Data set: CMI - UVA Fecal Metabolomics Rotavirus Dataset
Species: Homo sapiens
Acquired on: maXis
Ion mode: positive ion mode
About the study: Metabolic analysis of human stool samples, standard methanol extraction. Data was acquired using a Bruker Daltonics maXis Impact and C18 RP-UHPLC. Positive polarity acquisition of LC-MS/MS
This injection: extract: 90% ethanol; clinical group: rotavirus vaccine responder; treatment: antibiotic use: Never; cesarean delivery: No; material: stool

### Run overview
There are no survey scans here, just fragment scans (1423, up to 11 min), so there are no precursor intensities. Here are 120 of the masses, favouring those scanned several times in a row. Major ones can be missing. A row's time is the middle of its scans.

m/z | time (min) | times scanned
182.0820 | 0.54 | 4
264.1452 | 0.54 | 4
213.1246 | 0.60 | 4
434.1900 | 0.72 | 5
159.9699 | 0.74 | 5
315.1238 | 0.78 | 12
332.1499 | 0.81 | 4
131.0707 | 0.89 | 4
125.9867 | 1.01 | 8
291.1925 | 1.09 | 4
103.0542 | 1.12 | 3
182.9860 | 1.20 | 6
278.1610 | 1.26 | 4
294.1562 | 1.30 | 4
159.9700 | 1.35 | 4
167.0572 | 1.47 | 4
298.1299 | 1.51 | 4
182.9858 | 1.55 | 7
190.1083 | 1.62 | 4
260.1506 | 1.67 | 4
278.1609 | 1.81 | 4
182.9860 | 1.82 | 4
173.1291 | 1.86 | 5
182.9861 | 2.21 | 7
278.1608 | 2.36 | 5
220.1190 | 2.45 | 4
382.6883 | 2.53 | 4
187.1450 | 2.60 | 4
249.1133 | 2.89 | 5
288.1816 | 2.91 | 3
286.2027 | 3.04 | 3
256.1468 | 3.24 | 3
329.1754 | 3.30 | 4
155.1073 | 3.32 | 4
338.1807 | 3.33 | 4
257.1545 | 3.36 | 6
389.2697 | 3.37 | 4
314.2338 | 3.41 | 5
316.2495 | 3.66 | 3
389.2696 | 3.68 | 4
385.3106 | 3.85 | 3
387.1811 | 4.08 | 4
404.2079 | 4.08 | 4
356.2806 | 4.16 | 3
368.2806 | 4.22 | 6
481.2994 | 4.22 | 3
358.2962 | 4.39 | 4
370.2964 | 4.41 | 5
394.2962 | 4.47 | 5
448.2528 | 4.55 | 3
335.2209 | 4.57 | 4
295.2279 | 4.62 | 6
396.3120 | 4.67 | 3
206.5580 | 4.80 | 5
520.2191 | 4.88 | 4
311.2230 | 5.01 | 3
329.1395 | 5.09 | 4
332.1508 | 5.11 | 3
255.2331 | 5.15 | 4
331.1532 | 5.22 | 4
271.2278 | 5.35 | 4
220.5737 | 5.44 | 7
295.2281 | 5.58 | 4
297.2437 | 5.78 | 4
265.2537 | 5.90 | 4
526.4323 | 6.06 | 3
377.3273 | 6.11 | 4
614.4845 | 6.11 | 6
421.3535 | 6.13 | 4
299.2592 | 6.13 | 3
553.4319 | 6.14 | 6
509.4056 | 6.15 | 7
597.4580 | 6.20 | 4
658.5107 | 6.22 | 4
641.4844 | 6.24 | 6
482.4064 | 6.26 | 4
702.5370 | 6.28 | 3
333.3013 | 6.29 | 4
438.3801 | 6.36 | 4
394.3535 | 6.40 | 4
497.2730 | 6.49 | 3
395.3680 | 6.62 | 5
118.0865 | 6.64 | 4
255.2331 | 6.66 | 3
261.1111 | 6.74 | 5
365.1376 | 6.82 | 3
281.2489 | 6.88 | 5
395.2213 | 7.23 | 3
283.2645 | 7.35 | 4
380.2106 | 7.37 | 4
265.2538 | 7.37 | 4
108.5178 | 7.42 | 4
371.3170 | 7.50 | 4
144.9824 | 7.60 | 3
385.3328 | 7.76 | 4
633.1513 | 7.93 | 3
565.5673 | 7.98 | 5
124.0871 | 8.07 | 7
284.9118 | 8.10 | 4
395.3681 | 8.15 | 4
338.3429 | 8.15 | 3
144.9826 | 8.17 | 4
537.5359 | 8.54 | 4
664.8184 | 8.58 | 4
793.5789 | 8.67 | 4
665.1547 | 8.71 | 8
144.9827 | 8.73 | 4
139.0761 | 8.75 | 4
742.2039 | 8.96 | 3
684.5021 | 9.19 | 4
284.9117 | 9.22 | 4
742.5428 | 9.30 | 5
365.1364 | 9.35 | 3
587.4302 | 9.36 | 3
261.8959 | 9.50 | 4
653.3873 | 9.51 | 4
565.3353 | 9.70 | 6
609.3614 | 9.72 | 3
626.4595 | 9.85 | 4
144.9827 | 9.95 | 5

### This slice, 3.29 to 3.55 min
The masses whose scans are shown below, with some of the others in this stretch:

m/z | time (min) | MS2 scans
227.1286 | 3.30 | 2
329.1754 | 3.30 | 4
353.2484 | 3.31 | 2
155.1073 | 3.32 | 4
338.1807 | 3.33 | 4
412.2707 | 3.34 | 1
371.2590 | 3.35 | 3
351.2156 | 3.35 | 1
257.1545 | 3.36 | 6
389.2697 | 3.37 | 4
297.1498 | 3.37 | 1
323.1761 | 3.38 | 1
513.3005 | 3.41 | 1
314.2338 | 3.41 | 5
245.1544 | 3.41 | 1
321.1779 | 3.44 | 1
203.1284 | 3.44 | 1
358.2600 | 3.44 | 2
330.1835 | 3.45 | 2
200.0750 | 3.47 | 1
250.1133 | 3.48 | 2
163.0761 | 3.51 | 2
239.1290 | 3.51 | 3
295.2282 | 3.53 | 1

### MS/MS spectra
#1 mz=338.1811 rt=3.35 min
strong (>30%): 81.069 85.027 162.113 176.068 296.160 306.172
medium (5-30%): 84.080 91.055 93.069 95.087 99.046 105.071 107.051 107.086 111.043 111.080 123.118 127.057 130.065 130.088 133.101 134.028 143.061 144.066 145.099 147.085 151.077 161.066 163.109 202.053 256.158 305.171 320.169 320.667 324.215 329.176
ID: Mass differences fit H2O to 320.169. Fragments with one fitting formula: 162.113 C7H16NO3+, 144.066 C6H10NO3+, 133.101 C10H13+, 130.065 C9H8N+, 107.086 C8H11+, 91.055 C7H7+. Commonly read as 130.065 (indole methylene), 91.055 (benzyl or tropylium), though other structures fit. No confident formula. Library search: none.

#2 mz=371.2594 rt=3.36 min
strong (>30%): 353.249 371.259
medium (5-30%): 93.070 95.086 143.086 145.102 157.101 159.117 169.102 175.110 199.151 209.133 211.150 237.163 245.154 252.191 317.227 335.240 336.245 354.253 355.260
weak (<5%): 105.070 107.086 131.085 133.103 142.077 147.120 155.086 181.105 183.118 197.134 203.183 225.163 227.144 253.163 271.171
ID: Likely formula C24H38O5 ([M+H-2H2O]+, ion C24H35O3+). Likely class: Steroids and steroid derivatives.
Ranked candidates for C24H38O5 [M+H-2H2O]+: CC(CCC(=O)O)C1CCC2C3C(=CC(O)C12C)C1(C)CCC(O)CC1CC3O 12% | CC(CCC(=O)O)C1CCC2C3C(=O)C(O)C4CC(O)CCC4(C)C3CCC12C 10% | CC(CCC(=O)O)C1CCC2C3C(O)C=C4CC(O)CCC4(C)C3C(O)CC12C 3% | other 75%
Peak assignments: m/z 371.259 C24H35O3+ (precursor) | m/z 353.249 C24H33O2+ loss of H2O | m/z 317.227 C24H29+ loss of 3 H2O | m/z 271.171 C18H23O2+ | m/z 245.154 C16H21O2+ | m/z 237.163 C18H21+ | m/z 227.144 C16H19O+ | m/z 225.163 C17H21+ | m/z 209.133 C16H17+ | m/z 197.134 C15H17+ | m/z 183.118 C14H15+ | m/z 169.102 C13H13+ | m/z 159.117 C12H15+ | m/z 157.101 C12H13+ | m/z 155.086 C12H11+ | m/z 145.102 C11H13+ | m/z 143.086 C11H11+ | m/z 131.085 C10H11+ | m/z 107.086 C8H11+ | m/z 95.086 C7H11+ | m/z 93.070 C7H9+

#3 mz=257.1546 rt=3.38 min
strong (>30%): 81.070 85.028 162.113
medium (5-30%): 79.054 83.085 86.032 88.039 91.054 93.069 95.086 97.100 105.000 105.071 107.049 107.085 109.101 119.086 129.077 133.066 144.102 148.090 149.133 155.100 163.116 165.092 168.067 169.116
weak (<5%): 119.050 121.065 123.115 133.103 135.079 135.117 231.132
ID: Ion formula probably C17H21O2+. This scan alone may not settle the call.
Peak assignments: m/z 165.092 C10H13O2+ loss of C7H8 | m/z 149.133 C11H17+ | m/z 135.117 C10H15+ | m/z 121.065 C8H9O+ | m/z 119.086 C9H11+ | m/z 119.050 C8H7O+ | m/z 109.101 C8H13+ | m/z 107.085 C8H11+ | m/z 107.049 C7H7O+ | m/z 105.071 C8H9+ | m/z 95.086 C7H11+ | m/z 91.054 C7H7+ | m/z 85.028 C4H5O2+ | m/z 83.085 C6H11+ | m/z 81.070 C6H9+ | m/z 79.054 C6H7+

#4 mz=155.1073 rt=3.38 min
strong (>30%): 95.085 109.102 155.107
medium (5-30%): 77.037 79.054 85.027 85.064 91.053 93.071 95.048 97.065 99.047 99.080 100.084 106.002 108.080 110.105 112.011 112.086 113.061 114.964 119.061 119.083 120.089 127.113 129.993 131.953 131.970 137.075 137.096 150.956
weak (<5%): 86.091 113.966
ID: Ion formula C9H15O2+; adduct and structure open. This scan alone may not settle the call.

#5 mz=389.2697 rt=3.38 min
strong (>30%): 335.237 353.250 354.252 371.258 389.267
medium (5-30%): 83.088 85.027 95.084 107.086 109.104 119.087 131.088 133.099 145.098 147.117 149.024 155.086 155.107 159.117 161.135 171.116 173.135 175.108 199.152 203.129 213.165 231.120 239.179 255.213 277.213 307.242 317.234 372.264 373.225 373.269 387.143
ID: Comes out with scan 2, and together they fit one molecule, C24H38O5, as [M+H-2H2O]+ there and [M+H-H2O]+ here. That would make the ion C24H37O4+.

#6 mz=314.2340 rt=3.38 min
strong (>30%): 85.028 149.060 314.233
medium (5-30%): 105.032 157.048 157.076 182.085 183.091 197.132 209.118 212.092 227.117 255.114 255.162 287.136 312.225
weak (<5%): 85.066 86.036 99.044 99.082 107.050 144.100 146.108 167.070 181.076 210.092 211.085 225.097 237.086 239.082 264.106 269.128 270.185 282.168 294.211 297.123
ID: Ion formula C17H32NO4+; adduct and structure open. This scan alone may not settle the call.
Peak assignments: m/z 314.233 C17H32NO4+ (precursor) | m/z 197.132 C15H17+ | m/z 149.060 C9H9O2+ | m/z 85.028 C4H5O2+

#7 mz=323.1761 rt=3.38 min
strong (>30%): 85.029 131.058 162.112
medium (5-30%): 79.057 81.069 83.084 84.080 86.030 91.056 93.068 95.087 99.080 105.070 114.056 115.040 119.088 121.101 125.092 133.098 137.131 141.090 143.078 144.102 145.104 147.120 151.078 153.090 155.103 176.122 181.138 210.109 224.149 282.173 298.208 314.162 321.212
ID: Fragments with one fitting formula: 144.102 C7H14NO2+, 133.098 C5H13N2O2+, 115.040 C5H7O3+, 105.070 C8H9+, 85.029 C4H5O2+, 84.080 C5H10N+. No confident formula. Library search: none.

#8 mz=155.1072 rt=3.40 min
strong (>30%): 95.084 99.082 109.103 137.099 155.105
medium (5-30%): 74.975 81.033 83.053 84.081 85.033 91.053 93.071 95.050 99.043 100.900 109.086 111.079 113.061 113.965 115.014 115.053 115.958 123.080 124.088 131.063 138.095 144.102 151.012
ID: Fragments with one fitting formula: 93.071 C7H9+, 84.081 C5H10N+. No confident formula. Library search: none.

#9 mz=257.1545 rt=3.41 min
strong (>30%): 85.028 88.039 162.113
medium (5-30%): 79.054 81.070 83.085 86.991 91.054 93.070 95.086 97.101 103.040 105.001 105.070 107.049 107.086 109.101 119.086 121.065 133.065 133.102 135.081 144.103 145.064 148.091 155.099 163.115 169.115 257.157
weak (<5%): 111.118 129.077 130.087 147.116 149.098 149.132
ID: Ion formula probably C17H21O2+. This scan alone may not settle the call.
Peak assignments: m/z 257.157 C17H21O2+ (precursor) | m/z 147.116 C11H15+ | m/z 135.081 C9H11O+ | m/z 133.102 C10H13+ | m/z 133.065 C9H9O+ | m/z 121.065 C8H9O+ | m/z 119.086 C9H11+ | m/z 111.118 C8H15+ | m/z 109.101 C8H13+ | m/z 107.086 C8H11+ | m/z 107.049 C7H7O+ | m/z 105.070 C8H9+ | m/z 97.101 C7H13+ | m/z 95.086 C7H11+ | m/z 93.070 C7H9+ | m/z 91.054 C7H7+ | m/z 85.028 C4H5O2+ | m/z 81.070 C6H9+ | m/z 79.054 C6H7+

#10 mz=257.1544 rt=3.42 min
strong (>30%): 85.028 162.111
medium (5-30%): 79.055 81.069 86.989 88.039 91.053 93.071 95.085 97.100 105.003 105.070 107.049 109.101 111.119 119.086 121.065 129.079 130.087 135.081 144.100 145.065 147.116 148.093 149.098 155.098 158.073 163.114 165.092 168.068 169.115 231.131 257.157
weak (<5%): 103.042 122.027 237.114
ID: Ion formula probably C17H21O2+. This scan alone may not settle the call.
Peak assignments: m/z 257.157 C17H21O2+ (precursor) | m/z 165.092 C10H13O2+ loss of C7H8 | m/z 145.065 C10H9O+ | m/z 135.081 C9H11O+ | m/z 121.065 C8H9O+ | m/z 119.086 C9H11+ | m/z 109.101 C8H13+ | m/z 107.049 C7H7O+ | m/z 105.070 C8H9+ | m/z 97.100 C7H13+ | m/z 95.085 C7H11+ | m/z 85.028 C4H5O2+ | m/z 79.055 C6H7+

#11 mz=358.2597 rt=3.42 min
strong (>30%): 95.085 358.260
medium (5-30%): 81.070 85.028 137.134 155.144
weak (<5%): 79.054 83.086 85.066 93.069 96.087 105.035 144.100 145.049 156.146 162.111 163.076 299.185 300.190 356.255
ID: Ion formula C19H36NO5+; adduct and structure open.
Peak assignments: m/z 358.260 C19H36NO5+ (precursor) | m/z 299.185 C16H27O5+ loss of C3H9N | m/z 163.076 C10H11O2+ | m/z 155.144 C10H19O+ | m/z 145.049 C6H9O4+ | m/z 95.085 C7H11+ | m/z 93.069 C7H9+ | m/z 85.028 C4H5O2+ | m/z 83.086 C6H11+ | m/z 81.070 C6H9+ | m/z 79.054 C6H7+

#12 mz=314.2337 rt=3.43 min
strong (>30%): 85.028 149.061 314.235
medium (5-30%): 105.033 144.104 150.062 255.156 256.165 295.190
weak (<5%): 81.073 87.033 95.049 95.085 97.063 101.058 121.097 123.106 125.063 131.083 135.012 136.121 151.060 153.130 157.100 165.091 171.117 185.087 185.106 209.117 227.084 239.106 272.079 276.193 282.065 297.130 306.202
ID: Fragments with one fitting formula: 85.028 C4H5O2+. No confident formula. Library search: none.

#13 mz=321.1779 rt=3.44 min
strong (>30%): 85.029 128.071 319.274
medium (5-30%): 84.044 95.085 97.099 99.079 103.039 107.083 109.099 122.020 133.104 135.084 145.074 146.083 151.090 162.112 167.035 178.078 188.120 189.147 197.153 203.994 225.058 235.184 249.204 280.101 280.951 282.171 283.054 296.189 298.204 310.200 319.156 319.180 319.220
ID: Fragments with one fitting formula: 128.071 C6H10NO2+, 103.039 C4H7O3+, 85.029 C4H5O2+, 84.044 C4H6NO+. No confident formula. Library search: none.

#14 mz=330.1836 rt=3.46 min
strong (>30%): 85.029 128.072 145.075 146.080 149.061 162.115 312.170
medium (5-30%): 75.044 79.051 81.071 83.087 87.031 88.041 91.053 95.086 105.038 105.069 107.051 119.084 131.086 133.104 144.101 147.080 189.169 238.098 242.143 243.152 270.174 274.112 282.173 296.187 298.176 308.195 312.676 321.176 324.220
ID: Fragments with one fitting formula: 131.086 C10H11+, 95.086 C7H11+, 85.029 C4H5O2+, 81.071 C6H9+, 75.044 C3H7O2+. No confident formula. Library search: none.

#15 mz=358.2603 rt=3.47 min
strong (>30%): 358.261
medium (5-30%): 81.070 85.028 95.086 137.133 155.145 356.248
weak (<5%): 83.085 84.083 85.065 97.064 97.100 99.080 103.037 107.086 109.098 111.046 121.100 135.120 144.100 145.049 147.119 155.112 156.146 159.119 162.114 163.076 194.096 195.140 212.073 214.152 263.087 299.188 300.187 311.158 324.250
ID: Ion formula probably C19H36NO5+. This scan alone may not settle the call.
Peak assignments: m/z 358.261 C19H36NO5+ (precursor) | m/z 163.076 C10H11O2+ | m/z 137.133 C10H17+ | m/z 107.086 C8H11+ | m/z 99.080 C6H11O+ | m/z 95.086 C7H11+ | m/z 85.065 C5H9O+ | m/z 85.028 C4H5O2+ | m/z 83.085 C6H11+ | m/z 81.070 C6H9+

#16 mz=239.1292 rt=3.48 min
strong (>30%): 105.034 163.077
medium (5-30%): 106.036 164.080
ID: Likely formula C13H18O4 ([M+H]+, ion C13H19O4+). Likely class: Benzene and substituted derivatives. This scan alone may not settle the call.
Ranked candidates for C13H18O4 [M+H]+: 1-(2-hydroxypropoxy)propan-2-yl benzoate, CC(O)COCC(C)OC(=O)c1ccccc1 17% | 1-(1-hydroxypropan-2-yloxy)propan-2-yl benzoate, CC(CO)OCC(C)OC(=O)c1ccccc1 8% | 2-(2-hydroxypropoxy)propyl benzoate, CC(O)COC(C)COC(=O)c1ccccc1 8% | 3-(3-hydroxypropoxy)propyl benzoate, O=C(OCCCOCCCO)c1ccccc1 5% | 2-(1-hydroxypropan-2-yloxy)propyl benzoate, CC(CO)OC(C)COC(=O)c1ccccc1 4% | other 58%
Peak assignments: m/z 163.077 C10H11O2+ loss of C3H8O2 | m/z 105.034 C7H5O+

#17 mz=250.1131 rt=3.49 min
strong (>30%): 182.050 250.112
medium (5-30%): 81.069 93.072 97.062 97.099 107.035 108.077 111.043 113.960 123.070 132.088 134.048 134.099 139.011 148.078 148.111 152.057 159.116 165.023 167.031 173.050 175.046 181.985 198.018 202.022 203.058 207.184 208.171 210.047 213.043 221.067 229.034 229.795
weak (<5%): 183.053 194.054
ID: Ion formula probably C11H16N5S+.

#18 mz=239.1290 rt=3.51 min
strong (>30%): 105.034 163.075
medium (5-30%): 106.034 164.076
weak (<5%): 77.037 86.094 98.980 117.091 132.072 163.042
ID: Ion formula C13H19O4+; adduct and structure open. This scan alone may not settle the call.

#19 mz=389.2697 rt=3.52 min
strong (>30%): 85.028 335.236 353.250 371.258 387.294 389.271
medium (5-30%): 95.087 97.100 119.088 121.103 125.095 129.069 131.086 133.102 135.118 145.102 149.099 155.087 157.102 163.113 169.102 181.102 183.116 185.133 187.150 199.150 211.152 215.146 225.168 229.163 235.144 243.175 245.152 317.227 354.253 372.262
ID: Comes out with scan 2, and together they fit one molecule, C24H38O5, as [M+H-2H2O]+ there and [M+H-H2O]+ here. The ion is then C24H37O4+.

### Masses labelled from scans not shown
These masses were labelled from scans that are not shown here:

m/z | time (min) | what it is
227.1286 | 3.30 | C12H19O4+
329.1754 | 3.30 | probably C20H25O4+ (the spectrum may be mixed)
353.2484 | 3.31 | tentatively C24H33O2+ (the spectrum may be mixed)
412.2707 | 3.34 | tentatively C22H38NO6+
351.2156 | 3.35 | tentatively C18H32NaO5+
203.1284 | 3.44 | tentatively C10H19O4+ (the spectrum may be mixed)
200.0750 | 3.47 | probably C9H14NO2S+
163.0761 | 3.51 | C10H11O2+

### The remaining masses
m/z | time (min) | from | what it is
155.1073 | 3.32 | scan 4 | probably C9H15O2+
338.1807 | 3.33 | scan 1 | unknown
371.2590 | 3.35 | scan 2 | probably C24H38O5 [M+H-2H2O]+
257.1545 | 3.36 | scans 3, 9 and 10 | tentatively C17H21O2+
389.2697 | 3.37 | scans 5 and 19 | probably C24H37O4+
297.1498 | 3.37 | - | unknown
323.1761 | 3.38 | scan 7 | unknown
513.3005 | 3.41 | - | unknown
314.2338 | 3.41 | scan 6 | probably C17H32NO4+
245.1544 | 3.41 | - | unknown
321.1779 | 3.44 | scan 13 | unknown
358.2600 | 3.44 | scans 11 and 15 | C19H36NO5+
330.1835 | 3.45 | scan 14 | unknown
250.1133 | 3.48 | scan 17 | tentatively C11H16N5S+
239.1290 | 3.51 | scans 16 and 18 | probably C13H18O4 [M+H]+
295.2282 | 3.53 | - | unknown